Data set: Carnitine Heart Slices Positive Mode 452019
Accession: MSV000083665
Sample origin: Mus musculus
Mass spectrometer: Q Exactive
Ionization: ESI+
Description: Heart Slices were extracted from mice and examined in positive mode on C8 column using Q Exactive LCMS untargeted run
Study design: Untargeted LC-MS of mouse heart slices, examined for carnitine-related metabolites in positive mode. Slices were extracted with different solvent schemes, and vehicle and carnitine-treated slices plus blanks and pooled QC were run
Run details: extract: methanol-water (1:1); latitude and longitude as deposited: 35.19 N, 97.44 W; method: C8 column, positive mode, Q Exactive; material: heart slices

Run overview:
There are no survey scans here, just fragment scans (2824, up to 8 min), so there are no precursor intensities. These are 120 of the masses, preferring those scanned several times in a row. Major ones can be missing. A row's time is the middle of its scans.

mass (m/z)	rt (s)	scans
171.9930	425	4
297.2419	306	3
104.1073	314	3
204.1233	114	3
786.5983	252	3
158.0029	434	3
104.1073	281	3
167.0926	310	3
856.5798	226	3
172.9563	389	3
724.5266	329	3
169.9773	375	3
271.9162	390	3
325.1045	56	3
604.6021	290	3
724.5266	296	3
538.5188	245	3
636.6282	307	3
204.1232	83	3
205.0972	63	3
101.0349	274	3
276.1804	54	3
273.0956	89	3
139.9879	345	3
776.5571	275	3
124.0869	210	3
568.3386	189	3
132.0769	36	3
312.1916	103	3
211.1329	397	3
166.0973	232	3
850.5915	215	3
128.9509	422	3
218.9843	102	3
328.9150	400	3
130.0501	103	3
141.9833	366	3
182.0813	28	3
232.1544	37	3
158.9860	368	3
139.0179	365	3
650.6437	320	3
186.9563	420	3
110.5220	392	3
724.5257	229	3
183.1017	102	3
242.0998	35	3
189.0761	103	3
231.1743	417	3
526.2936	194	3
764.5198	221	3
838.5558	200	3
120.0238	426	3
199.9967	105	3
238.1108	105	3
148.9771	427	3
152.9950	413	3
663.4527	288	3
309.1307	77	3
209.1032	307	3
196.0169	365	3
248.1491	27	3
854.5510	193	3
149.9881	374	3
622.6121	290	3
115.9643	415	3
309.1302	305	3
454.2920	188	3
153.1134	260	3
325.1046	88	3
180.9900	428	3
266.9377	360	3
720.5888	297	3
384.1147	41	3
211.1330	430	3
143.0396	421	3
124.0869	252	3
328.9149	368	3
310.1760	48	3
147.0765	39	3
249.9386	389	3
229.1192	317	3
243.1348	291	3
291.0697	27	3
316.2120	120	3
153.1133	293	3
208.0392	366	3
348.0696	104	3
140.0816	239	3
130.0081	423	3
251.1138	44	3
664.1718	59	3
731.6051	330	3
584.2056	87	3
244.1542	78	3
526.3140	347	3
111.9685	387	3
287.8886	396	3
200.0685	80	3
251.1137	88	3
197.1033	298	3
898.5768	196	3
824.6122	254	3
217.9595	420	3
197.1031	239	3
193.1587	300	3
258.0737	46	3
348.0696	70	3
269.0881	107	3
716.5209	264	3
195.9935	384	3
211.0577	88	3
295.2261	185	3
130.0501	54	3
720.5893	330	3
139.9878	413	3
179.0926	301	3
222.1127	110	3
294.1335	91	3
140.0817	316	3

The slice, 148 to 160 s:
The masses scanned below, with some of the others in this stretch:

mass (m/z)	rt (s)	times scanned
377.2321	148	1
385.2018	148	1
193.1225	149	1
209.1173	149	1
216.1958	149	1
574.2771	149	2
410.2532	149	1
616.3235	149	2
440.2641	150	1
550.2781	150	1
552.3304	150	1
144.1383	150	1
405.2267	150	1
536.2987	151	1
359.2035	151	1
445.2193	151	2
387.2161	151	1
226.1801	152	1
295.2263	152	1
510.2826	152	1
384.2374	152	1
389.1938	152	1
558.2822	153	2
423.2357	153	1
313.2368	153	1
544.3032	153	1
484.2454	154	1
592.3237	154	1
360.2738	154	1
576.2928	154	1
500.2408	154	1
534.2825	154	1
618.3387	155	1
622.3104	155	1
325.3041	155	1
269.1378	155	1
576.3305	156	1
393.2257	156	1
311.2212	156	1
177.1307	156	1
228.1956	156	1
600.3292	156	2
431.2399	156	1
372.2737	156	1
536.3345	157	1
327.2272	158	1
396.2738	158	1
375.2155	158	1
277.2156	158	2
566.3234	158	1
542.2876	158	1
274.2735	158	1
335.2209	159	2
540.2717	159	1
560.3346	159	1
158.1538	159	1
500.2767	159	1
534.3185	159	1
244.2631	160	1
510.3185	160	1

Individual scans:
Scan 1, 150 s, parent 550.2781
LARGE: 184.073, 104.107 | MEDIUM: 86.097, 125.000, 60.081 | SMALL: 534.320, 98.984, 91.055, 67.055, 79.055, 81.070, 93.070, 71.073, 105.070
Low-mass fragments fit 104.107 C5H14NO+, 91.055 C7H7+, 86.097 C5H12N+, 67.055 C5H7+, 60.081 C3H10N+. Commonly read as 104.107 (choline), though other structures fit. Candidate ion formulas, none certain: C25H45NO10P+, score 0.24. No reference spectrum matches.

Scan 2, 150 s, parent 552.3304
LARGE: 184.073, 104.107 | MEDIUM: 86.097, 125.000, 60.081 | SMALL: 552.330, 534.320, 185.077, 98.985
Tentatively the lipid LPC 18:2;O2 (C26H50NO9P, [M+H]+). Confidence 0.89.
Assigned peaks: 552.330 precursor; 534.320 C26H49NO8P+ loss of H2O; 125.000 C2H6O4P+; 104.107 C5H14NO+; 98.985 H4O4P+; 86.097 C5H12N+; 60.081 C3H10N+

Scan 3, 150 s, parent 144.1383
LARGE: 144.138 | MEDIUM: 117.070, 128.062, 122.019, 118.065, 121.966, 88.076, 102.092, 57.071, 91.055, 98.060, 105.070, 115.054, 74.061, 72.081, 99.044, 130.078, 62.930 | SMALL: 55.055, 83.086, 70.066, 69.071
The ion is C8H18NO+. This scan alone may not settle the call. Much of the strong signal is not assigned to this ion.

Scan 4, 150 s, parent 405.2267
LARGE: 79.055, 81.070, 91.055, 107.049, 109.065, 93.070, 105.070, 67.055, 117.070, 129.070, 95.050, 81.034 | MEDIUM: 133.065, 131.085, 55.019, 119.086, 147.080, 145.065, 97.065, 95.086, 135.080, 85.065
Best ion formula, uncertain: C23H33O6+. Confidence 0.88.
Assigned peaks: 147.080 C10H11O+; 145.065 C10H9O+; 135.080 C9H11O+; 133.065 C9H9O+; 131.085 C10H11+; 129.070 C10H9+; 119.086 C9H11+; 117.070 C9H9+; 109.065 C7H9O+; 107.049 C7H7O+; 105.070 C8H9+; 97.065 C6H9O+; 95.086 C7H11+; 95.050 C6H7O+; 93.070 C7H9+; 91.055 C7H7+; 85.065 C5H9O+; 81.070 C6H9+; 81.034 C5H5O+; 79.055 C6H7+; 67.055 C5H7+; 55.019 C3H3O+

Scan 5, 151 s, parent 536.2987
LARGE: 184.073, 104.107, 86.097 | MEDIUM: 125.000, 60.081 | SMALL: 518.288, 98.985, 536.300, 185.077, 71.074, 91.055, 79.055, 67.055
Candidate ion formulas, none certain: C25H47NO9P+, score 0.66. Top candidate: [M+H]+ of C25H46NO9P. Under C25H47NO9P+: fragments: 518.288 C25H45NO8P+, 125.000 C2H6O4P+, 104.107 C5H14NO+, 98.985 H4O4P+, 91.055 C7H7+, 86.097 C5H12N+, 79.055 C6H7+, 67.055 C5H7+, 60.081 C3H10N+. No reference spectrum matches.

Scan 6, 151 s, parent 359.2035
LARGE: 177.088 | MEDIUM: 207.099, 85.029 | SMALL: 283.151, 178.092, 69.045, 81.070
The ion is C14H27N6O5+. Confidence 0.94. Class: Organonitrogen compounds. This scan alone may not settle the call.
Assigned peaks: 283.151 C11H19N6O3+ loss of C3H8O2; 207.099 C7H15N2O5+; 85.029 C4H5O2+; 81.070 C6H9+; 69.045 C3H5N2+

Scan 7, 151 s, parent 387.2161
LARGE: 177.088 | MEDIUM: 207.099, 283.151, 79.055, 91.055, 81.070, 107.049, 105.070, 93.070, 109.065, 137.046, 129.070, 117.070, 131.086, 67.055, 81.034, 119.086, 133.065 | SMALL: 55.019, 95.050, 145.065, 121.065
Best ion formula, uncertain: C23H31O5+. This scan alone may not settle the call. Confidence 0.90.
Assigned peaks: 145.065 C10H9O+; 137.046 C4H9O5+; 133.065 C9H9O+; 131.086 C10H11+; 129.070 C10H9+; 121.065 C8H9O+; 119.086 C9H11+; 117.070 C9H9+; 109.065 C7H9O+; 107.049 C7H7O+; 105.070 C8H9+; 95.050 C6H7O+; 93.070 C7H9+; 91.055 C7H7+; 81.070 C6H9+; 81.034 C5H5O+; 79.055 C6H7+; 67.055 C5H7+; 55.019 C3H3O+

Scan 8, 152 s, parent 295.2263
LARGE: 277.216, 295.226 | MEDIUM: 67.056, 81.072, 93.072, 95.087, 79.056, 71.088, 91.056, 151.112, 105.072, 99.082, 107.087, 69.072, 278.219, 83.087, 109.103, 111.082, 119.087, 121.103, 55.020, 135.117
The ion is C18H31O3+. This scan alone may not settle the call. Much of the strong signal is not assigned to this ion.

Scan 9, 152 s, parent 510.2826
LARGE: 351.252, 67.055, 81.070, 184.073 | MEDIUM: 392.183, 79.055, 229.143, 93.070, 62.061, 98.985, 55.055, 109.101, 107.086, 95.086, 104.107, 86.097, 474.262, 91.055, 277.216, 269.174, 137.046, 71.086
Best ion formula, uncertain: C23H45NO9P+. This ion alone may not settle the call. Confidence 0.58.
Assigned peaks: 474.262 C23H41NO7P+ loss of 2 H2O; 392.183 C17H31NO7P+; 351.252 C21H35O4+; 277.216 C18H29O2+; 269.174 C15H25O4+; 229.143 C12H21O4+; 109.101 C8H13+; 107.086 C8H11+; 104.107 C5H14NO+; 98.985 H4O4P+; 95.086 C7H11+; 93.070 C7H9+; 91.055 C7H7+; 86.097 C5H12N+; 81.070 C6H9+; 79.055 C6H7+; 71.086 C5H11+; 67.055 C5H7+; 62.061 C2H8NO+; 55.055 C4H7+

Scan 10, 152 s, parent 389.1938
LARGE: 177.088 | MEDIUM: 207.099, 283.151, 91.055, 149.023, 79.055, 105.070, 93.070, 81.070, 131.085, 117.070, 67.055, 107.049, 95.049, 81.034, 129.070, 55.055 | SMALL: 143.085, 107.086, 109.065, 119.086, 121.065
The ion is C22H29O6+. This scan alone may not settle the call. Confidence 0.97.
Assigned peaks: 149.023 C8H5O3+; 143.085 C11H11+; 131.085 C10H11+; 129.070 C10H9+; 121.065 C8H9O+; 119.086 C9H11+; 117.070 C9H9+; 109.065 C7H9O+; 107.086 C8H11+; 107.049 C7H7O+; 105.070 C8H9+; 95.049 C6H7O+; 93.070 C7H9+; 91.055 C7H7+; 81.070 C6H9+; 81.034 C5H5O+; 79.055 C6H7+; 67.055 C5H7+; 55.055 C4H7+

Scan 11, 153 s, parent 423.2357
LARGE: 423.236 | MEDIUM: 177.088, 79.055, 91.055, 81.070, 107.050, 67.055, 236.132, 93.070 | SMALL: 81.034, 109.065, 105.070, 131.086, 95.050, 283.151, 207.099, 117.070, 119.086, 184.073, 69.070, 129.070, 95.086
Low-mass fragments fit 131.086 C10H11+, 129.070 C10H9+, 119.086 C9H11+, 117.070 C9H9+, 109.065 C7H9O+, 107.050 C7H7O+, 105.070 C8H9+, 95.086 C7H11+, 95.050 C6H7O+, 93.070 C7H9+, 91.055 C7H7+, 81.070 C6H9+, 81.034 C5H5O+, 79.055 C6H7+, 69.070 C5H9+, 67.055 C5H7+. Commonly read as 91.055 (benzyl or tropylium), though other structures fit. Formula: undetermined. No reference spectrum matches.

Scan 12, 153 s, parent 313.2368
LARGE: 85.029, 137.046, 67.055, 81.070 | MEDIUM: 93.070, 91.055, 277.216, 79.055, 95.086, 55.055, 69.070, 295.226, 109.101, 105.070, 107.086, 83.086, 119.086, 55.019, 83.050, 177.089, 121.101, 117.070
Likely formula C18H32O4 ([M+H]+, ion C18H33O4+). Confidence 0.72.
Assigned peaks: 295.226 C18H31O3+ loss of H2O; 121.101 C9H13+; 119.086 C9H11+; 117.070 C9H9+; 109.101 C8H13+; 107.086 C8H11+; 105.070 C8H9+; 95.086 C7H11+; 93.070 C7H9+; 91.055 C7H7+; 85.029 C4H5O2+; 83.086 C6H11+; 83.050 C5H7O+; 81.070 C6H9+; 79.055 C6H7+; 69.070 C5H9+; 67.055 C5H7+; 55.055 C4H7+; 55.019 C3H3O+

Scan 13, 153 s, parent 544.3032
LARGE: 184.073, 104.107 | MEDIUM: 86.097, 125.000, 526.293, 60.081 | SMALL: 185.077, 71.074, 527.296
Low-mass fragments fit 104.107 C5H14NO+, 86.097 C5H12N+, 60.081 C3H10N+. Commonly read as 104.107 (choline), though other structures fit. Candidate ion formulas, none certain: C32H43NNaO5+, score 0.19. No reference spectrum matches.

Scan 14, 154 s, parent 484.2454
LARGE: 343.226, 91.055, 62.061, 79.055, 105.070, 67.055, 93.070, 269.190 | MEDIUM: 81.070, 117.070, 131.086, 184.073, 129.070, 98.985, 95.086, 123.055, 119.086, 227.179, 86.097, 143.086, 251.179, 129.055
Best ion formula, uncertain: C24H39NO7P+. This ion alone may not settle the call. Confidence 0.56.
Assigned peaks: 251.179 C19H23+; 143.086 C11H11+; 131.086 C10H11+; 129.070 C10H9+; 129.055 C6H9O3+; 119.086 C9H11+; 117.070 C9H9+; 105.070 C8H9+; 98.985 H4O4P+; 95.086 C7H11+; 93.070 C7H9+; 91.055 C7H7+; 86.097 C5H12N+; 81.070 C6H9+; 79.055 C6H7+; 67.055 C5H7+; 62.061 C2H8NO+

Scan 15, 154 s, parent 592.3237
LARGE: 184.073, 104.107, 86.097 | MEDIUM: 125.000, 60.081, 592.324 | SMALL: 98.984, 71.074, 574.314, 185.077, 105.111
[M+H]+ of C28H50NO10P; a weak lead is 2-(prostaglandin H2)-glycero-3-phosphocholine, CCCCCC(O)C=CC1C2CC(OO2)C1CC=CCCCC(=O)OC(CO)COP(=O)([O-])OCC[N+](C)(C)C or something close to it. Confidence 0.52. Class: Fatty Acyls.
Assigned peaks: 592.324 precursor; 574.314 C28H49NO9P+ loss of H2O; 125.000 C2H6O4P+; 104.107 C5H14NO+; 98.984 H4O4P+; 86.097 C5H12N+; 60.081 C3H10N+
Chance of each structure for C28H50NO10P [M+H]+: 2-(prostaglandin H2)-glycero-3-phosphocholine, CCCCCC(O)C=CC1C2CC(OO2)C1CC=CCCCC(=O)OC(CO)COP(=O)([O-])OCC[N+](C)(C)C 0.17; 2-(prostaglandin E2)-glycero-3-phosphocholine, CCCCCC(O)C=CC1C(O)CC(=O)C1CC=CCCCC(=O)OC(CO)COP(=O)([O-])OCC[N+](C)(C)C 0.12; not listed 0.71

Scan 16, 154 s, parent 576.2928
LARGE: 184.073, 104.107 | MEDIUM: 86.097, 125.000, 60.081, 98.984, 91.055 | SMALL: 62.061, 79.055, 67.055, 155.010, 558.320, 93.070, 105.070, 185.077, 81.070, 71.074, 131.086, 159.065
Candidate ion formulas, none certain: C27H47NO10P+, score 0.60; C32H43NNaO7+, score 0.16. Top candidate: [M+H]+ of C27H46NO10P. Under C27H47NO10P+: fragments: 159.065 C7H11O4+, 155.010 C3H8O5P+, 131.086 C10H11+, 125.000 C2H6O4P+, 105.070 C8H9+, 104.107 C5H14NO+, 98.984 H4O4P+, 93.070 C7H9+, 91.055 C7H7+, 86.097 C5H12N+, 81.070 C6H9+, 79.055 C6H7+, 67.055 C5H7+, 62.061 C2H8NO+, 60.081 C3H10N+. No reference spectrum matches.

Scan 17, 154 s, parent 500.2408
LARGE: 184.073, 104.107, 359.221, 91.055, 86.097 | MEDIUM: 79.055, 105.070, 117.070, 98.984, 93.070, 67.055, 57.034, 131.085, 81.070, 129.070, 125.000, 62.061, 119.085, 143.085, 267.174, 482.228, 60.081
Candidate ion formulas, none certain: C24H39NO8P+, score 0.74. Top candidate: [M+H]+ of C24H38NO8P. Under C24H39NO8P+: fragments: 143.085 C11H11+, 131.085 C10H11+, 129.070 C10H9+, 125.000 C2H6O4P+, 119.085 C9H11+, 117.070 C9H9+, 105.070 C8H9+, 104.107 C5H14NO+, 98.984 H4O4P+, 93.070 C7H9+, 91.055 C7H7+, 86.097 C5H12N+, 81.070 C6H9+, 79.055 C6H7+, 67.055 C5H7+, 62.061 C2H8NO+, 60.081 C3H10N+, 57.034 C3H5O+. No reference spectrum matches.

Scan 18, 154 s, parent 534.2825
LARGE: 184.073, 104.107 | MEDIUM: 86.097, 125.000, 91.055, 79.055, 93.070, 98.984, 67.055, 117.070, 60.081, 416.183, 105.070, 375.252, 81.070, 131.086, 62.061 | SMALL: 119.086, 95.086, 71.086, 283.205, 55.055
Best ion formula, uncertain: C25H45NO9P+. This ion alone may not settle the call. Confidence 0.69.
Assigned peaks: 416.183 C19H31NO7P+; 375.252 C23H35O4+; 131.086 C10H11+; 125.000 C2H6O4P+; 119.086 C9H11+; 117.070 C9H9+; 105.070 C8H9+; 104.107 C5H14NO+; 98.984 H4O4P+; 95.086 C7H11+; 93.070 C7H9+; 91.055 C7H7+; 86.097 C5H12N+; 81.070 C6H9+; 79.055 C6H7+; 71.086 C5H11+; 67.055 C5H7+; 62.061 C2H8NO+; 60.081 C3H10N+; 55.055 C4H7+

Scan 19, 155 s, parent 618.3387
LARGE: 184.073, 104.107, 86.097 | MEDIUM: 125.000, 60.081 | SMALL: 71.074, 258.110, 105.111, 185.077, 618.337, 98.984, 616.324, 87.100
Likely formula C30H52NO10P ([M+H]+, ion C30H53NO10P+). Confidence 0.76.
Assigned peaks: 618.337 precursor; 258.110 C8H21NO6P+; 125.000 C2H6O4P+; 104.107 C5H14NO+; 98.984 H4O4P+; 86.097 C5H12N+; 60.081 C3H10N+

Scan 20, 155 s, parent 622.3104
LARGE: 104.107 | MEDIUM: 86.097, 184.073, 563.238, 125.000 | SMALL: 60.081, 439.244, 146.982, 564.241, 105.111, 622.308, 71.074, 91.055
Tentatively the lipid PC 22:5;O (C30H50NO9P, [M+Na]+). Confidence 0.55.
Assigned peaks: 622.308 precursor; 563.238 C27H41NaO9P+ loss of C3H9N; 146.982 C2H5NaO4P+; 104.107 C5H14NO+; 91.055 C7H7+; 86.097 C5H12N+; 60.081 C3H10N+

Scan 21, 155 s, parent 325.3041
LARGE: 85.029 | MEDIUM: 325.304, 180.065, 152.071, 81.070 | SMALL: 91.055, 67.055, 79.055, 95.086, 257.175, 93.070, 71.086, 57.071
Low-mass fragments fit 91.055 C7H7+, 85.029 C4H5O2+, 81.070 C6H9+, 79.055 C6H7+, 67.055 C5H7+. Formula: undetermined. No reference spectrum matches.

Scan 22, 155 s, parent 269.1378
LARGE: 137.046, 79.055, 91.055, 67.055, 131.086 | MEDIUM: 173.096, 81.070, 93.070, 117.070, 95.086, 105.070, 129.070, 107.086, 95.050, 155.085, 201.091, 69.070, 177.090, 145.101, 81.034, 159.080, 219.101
The ion is C14H21O5+. This scan alone may not settle the call. Confidence 0.94.
Assigned peaks: 219.101 C13H15O3+; 201.091 C13H13O2+; 173.096 C12H13O+; 159.080 C11H11O+; 155.085 C12H11+; 145.101 C11H13+; 131.086 C10H11+; 129.070 C10H9+; 117.070 C9H9+; 107.086 C8H11+; 105.070 C8H9+; 95.086 C7H11+; 95.050 C6H7O+; 93.070 C7H9+; 91.055 C7H7+; 81.070 C6H9+; 81.034 C5H5O+; 79.055 C6H7+; 69.070 C5H9+; 67.055 C5H7+

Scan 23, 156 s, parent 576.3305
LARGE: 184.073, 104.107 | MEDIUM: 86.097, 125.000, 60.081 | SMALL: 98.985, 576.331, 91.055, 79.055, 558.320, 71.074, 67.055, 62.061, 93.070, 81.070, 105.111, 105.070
Likely formula C28H50NO9P ([M+H]+, ion C28H51NO9P+). Confidence 0.95.
Assigned peaks: 576.331 precursor; 558.320 C28H49NO8P+ loss of H2O; 125.000 C2H6O4P+; 105.070 C8H9+; 104.107 C5H14NO+; 98.985 H4O4P+; 93.070 C7H9+; 91.055 C7H7+; 86.097 C5H12N+; 81.070 C6H9+; 79.055 C6H7+; 67.055 C5H7+; 62.061 C2H8NO+; 60.081 C3H10N+

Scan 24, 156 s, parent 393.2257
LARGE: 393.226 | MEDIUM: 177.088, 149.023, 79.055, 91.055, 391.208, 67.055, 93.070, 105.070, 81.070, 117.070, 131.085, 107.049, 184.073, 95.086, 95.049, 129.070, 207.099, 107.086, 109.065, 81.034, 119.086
Low-mass fragments fit 131.085 C10H11+, 129.070 C10H9+, 119.086 C9H11+, 117.070 C9H9+, 109.065 C7H9O+, 107.086 C8H11+, 107.049 C7H7O+, 105.070 C8H9+, 95.086 C7H11+, 95.049 C6H7O+, 93.070 C7H9+, 91.055 C7H7+, 81.070 C6H9+, 81.034 C5H5O+, 79.055 C6H7+, 67.055 C5H7+. Commonly read as 91.055 (benzyl or tropylium), though other structures fit. Formula: undetermined. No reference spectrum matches.

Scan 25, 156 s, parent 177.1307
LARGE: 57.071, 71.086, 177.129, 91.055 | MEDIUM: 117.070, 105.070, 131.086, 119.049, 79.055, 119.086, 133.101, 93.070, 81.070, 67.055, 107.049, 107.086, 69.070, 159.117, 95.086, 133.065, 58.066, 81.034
Low-mass fragments fit 71.086 C5H11+, 57.071 C4H9+. Formula: undetermined. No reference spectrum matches.

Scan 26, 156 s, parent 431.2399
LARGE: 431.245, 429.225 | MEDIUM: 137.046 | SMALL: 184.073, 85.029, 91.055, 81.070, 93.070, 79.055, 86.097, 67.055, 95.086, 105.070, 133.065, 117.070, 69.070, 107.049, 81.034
Low-mass fragments fit 105.070 C8H9+, 95.086 C7H11+, 93.070 C7H9+, 91.055 C7H7+, 86.097 C5H12N+, 85.029 C4H5O2+, 81.070 C6H9+, 79.055 C6H7+, 67.055 C5H7+. Formula: undetermined. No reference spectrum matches.

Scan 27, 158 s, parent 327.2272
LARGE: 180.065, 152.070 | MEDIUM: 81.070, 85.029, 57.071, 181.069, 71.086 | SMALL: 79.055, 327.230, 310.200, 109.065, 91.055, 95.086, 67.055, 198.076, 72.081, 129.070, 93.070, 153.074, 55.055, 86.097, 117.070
Likely formula C17H27NO4 ([M+NH4]+, ion C17H31N2O4+). Confidence 0.81.
Assigned peaks: 327.230 precursor; 198.076 C9H12NO4+; 152.070 C8H10NO2+; 129.070 C10H9+; 117.070 C9H9+; 109.065 C7H9O+; 95.086 C7H11+; 93.070 C7H9+; 91.055 C7H7+; 86.097 C5H12N+; 85.029 C4H5O2+; 81.070 C6H9+; 79.055 C6H7+; 72.081 C4H10N+; 71.086 C5H11+; 67.055 C5H7+; 57.071 C4H9+; 55.055 C4H7+

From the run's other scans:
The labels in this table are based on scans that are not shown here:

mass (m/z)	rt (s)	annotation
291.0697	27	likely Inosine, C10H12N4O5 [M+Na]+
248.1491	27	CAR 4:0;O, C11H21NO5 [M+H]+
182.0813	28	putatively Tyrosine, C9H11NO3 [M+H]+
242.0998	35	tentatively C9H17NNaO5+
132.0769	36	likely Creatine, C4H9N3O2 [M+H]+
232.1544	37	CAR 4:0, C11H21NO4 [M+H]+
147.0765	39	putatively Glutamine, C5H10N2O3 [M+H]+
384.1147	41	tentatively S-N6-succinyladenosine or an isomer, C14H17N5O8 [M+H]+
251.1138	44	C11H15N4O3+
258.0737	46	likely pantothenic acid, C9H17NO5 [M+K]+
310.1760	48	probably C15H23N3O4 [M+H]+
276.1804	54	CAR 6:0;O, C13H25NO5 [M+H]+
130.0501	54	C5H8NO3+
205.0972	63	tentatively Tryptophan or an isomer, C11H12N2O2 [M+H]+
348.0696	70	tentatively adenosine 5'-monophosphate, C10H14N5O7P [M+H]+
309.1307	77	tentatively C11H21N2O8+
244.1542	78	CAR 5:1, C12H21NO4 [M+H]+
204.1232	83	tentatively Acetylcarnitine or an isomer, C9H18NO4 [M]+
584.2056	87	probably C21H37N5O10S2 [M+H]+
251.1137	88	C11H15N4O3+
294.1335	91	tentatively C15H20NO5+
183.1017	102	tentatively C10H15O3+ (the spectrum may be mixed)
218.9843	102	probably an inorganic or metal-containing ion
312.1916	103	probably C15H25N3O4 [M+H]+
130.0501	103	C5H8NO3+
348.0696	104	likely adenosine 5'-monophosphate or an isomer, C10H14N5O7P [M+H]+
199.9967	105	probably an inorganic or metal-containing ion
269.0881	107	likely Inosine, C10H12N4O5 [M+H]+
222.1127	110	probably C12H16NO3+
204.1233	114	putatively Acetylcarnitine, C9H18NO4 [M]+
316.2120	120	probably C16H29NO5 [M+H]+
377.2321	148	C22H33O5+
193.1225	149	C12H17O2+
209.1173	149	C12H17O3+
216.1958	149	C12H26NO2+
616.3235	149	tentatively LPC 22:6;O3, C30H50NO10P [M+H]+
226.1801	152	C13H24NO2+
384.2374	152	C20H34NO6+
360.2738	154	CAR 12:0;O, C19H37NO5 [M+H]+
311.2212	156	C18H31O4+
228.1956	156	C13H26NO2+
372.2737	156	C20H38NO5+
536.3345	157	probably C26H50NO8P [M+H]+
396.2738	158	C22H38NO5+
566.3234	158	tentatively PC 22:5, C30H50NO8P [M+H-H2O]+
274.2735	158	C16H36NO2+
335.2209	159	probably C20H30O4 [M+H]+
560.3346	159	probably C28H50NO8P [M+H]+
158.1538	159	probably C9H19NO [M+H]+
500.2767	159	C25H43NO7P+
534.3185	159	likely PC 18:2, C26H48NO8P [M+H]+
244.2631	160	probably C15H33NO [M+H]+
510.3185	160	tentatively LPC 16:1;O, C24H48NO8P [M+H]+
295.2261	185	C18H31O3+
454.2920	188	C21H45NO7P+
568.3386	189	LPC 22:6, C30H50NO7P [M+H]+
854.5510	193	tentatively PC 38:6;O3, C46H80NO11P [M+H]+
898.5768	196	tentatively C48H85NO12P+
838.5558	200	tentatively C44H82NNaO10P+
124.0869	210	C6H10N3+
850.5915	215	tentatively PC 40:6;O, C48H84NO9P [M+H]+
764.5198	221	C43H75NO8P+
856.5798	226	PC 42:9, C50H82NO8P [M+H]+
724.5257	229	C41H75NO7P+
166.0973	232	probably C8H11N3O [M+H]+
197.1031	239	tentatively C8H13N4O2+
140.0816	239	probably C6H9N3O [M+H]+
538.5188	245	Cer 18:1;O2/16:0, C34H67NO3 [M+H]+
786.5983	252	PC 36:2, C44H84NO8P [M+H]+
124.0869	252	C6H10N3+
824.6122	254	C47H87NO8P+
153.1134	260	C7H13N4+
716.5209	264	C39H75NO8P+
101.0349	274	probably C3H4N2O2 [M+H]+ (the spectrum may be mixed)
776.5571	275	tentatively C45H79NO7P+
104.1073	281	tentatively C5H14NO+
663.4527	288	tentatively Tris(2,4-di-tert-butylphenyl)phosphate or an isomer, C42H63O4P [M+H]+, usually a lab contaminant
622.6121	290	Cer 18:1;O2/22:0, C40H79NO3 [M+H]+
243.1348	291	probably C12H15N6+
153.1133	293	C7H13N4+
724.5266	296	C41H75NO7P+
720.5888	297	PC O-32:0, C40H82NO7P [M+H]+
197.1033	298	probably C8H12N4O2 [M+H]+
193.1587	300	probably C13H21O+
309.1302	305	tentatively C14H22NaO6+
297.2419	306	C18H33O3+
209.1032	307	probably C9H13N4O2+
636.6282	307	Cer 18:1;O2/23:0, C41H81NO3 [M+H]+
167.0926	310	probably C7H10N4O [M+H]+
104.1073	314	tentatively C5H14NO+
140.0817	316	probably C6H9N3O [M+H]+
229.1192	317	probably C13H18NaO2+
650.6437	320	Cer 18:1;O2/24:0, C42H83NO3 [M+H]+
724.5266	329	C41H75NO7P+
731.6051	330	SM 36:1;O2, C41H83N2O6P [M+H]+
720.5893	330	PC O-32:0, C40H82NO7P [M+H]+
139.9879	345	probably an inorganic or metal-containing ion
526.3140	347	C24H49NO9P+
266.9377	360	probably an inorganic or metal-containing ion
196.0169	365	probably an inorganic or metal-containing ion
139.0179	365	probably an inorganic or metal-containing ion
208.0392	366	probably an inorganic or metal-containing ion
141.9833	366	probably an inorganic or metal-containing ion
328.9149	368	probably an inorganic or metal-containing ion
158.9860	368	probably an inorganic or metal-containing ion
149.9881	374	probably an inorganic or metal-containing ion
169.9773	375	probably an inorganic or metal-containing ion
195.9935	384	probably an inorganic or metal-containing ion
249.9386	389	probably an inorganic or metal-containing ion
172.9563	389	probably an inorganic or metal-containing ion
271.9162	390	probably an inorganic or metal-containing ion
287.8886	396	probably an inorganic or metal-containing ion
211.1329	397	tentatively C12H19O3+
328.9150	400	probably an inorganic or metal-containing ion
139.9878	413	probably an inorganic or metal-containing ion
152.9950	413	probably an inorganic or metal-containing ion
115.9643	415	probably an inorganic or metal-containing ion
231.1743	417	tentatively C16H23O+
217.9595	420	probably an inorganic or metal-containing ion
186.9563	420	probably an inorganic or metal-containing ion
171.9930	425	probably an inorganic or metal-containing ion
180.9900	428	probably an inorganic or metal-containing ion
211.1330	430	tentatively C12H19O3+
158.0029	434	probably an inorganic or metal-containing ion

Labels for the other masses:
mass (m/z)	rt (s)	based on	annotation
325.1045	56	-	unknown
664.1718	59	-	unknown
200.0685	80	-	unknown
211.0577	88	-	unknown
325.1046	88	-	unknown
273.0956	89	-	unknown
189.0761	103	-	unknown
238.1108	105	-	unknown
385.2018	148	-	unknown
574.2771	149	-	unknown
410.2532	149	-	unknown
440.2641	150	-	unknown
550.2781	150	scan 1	unknown
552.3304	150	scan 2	tentatively LPC 18:2;O2, C26H50NO9P [M+H]+
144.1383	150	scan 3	probably C8H18NO+ (the spectrum may be mixed)
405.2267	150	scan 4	tentatively C23H33O6+
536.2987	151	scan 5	unknown
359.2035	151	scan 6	probably C14H27N6O5+
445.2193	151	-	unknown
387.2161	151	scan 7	tentatively C23H31O5+
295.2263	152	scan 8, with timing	probably [M+H-H2O]+ of the molecule that gives 313.2368 (C18H32O4)
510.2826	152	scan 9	tentatively C23H45NO9P+
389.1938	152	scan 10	probably C22H29O6+
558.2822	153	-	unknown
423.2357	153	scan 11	unknown
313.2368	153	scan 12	probably C18H32O4 [M+H]+
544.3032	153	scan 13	unknown
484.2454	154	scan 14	tentatively C24H39NO7P+
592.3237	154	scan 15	tentatively 2-(prostaglandin H2)-glycero-3-phosphocholine or an isomer, C28H50NO10P [M+H]+
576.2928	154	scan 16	unknown
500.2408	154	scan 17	unknown
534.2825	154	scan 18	tentatively C25H45NO9P+
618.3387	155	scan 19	probably C30H52NO10P [M+H]+
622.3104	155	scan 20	tentatively PC 22:5;O, C30H50NO9P [M+Na]+
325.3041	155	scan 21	unknown
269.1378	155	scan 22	probably C14H21O5+
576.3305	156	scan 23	probably C28H50NO9P [M+H]+
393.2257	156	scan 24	unknown
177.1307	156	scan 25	unknown
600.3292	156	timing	probably [M+H]+ of the molecule that gives 622.3104 (tentatively PC 22:5;O)
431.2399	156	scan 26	unknown
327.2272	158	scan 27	probably C17H27NO4 [M+NH4]+
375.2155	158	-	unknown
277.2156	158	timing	probably [M+H-2H2O]+ of the molecule that gives 313.2368 (C18H32O4)
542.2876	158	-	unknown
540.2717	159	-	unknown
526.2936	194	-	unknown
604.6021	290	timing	probably [M+H-H2O]+ of the molecule that gives 622.6121 (Cer 18:1;O2/22:0)
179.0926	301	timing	probably [M+H-H2O]+ of the molecule that gives 197.1033 (C8H12N4O2)
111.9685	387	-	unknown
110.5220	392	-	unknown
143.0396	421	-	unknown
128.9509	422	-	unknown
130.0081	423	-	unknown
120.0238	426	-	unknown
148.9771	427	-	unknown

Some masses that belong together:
- At 153 s, 3 masses probably come from one molecule, C18H32O4: 313.2368 [M+H]+, 295.2263 [M+H-H2O]+ and 277.2156 [M+H-2H2O]+.
- At 155 s, 2 masses probably come from one molecule, tentatively PC 22:5;O (C30H50NO9P): 622.3104 [M+Na]+ and 600.3292 [M+H]+.
- At 290 s, 2 masses probably come from one molecule, Cer 18:1;O2/22:0 (C40H79NO3): 622.6121 [M+H]+ and 604.6021 [M+H-H2O]+.
- At 298 s, 2 masses probably come from one molecule, C8H12N4O2: 197.1033 [M+H]+ and 179.0926 [M+H-H2O]+.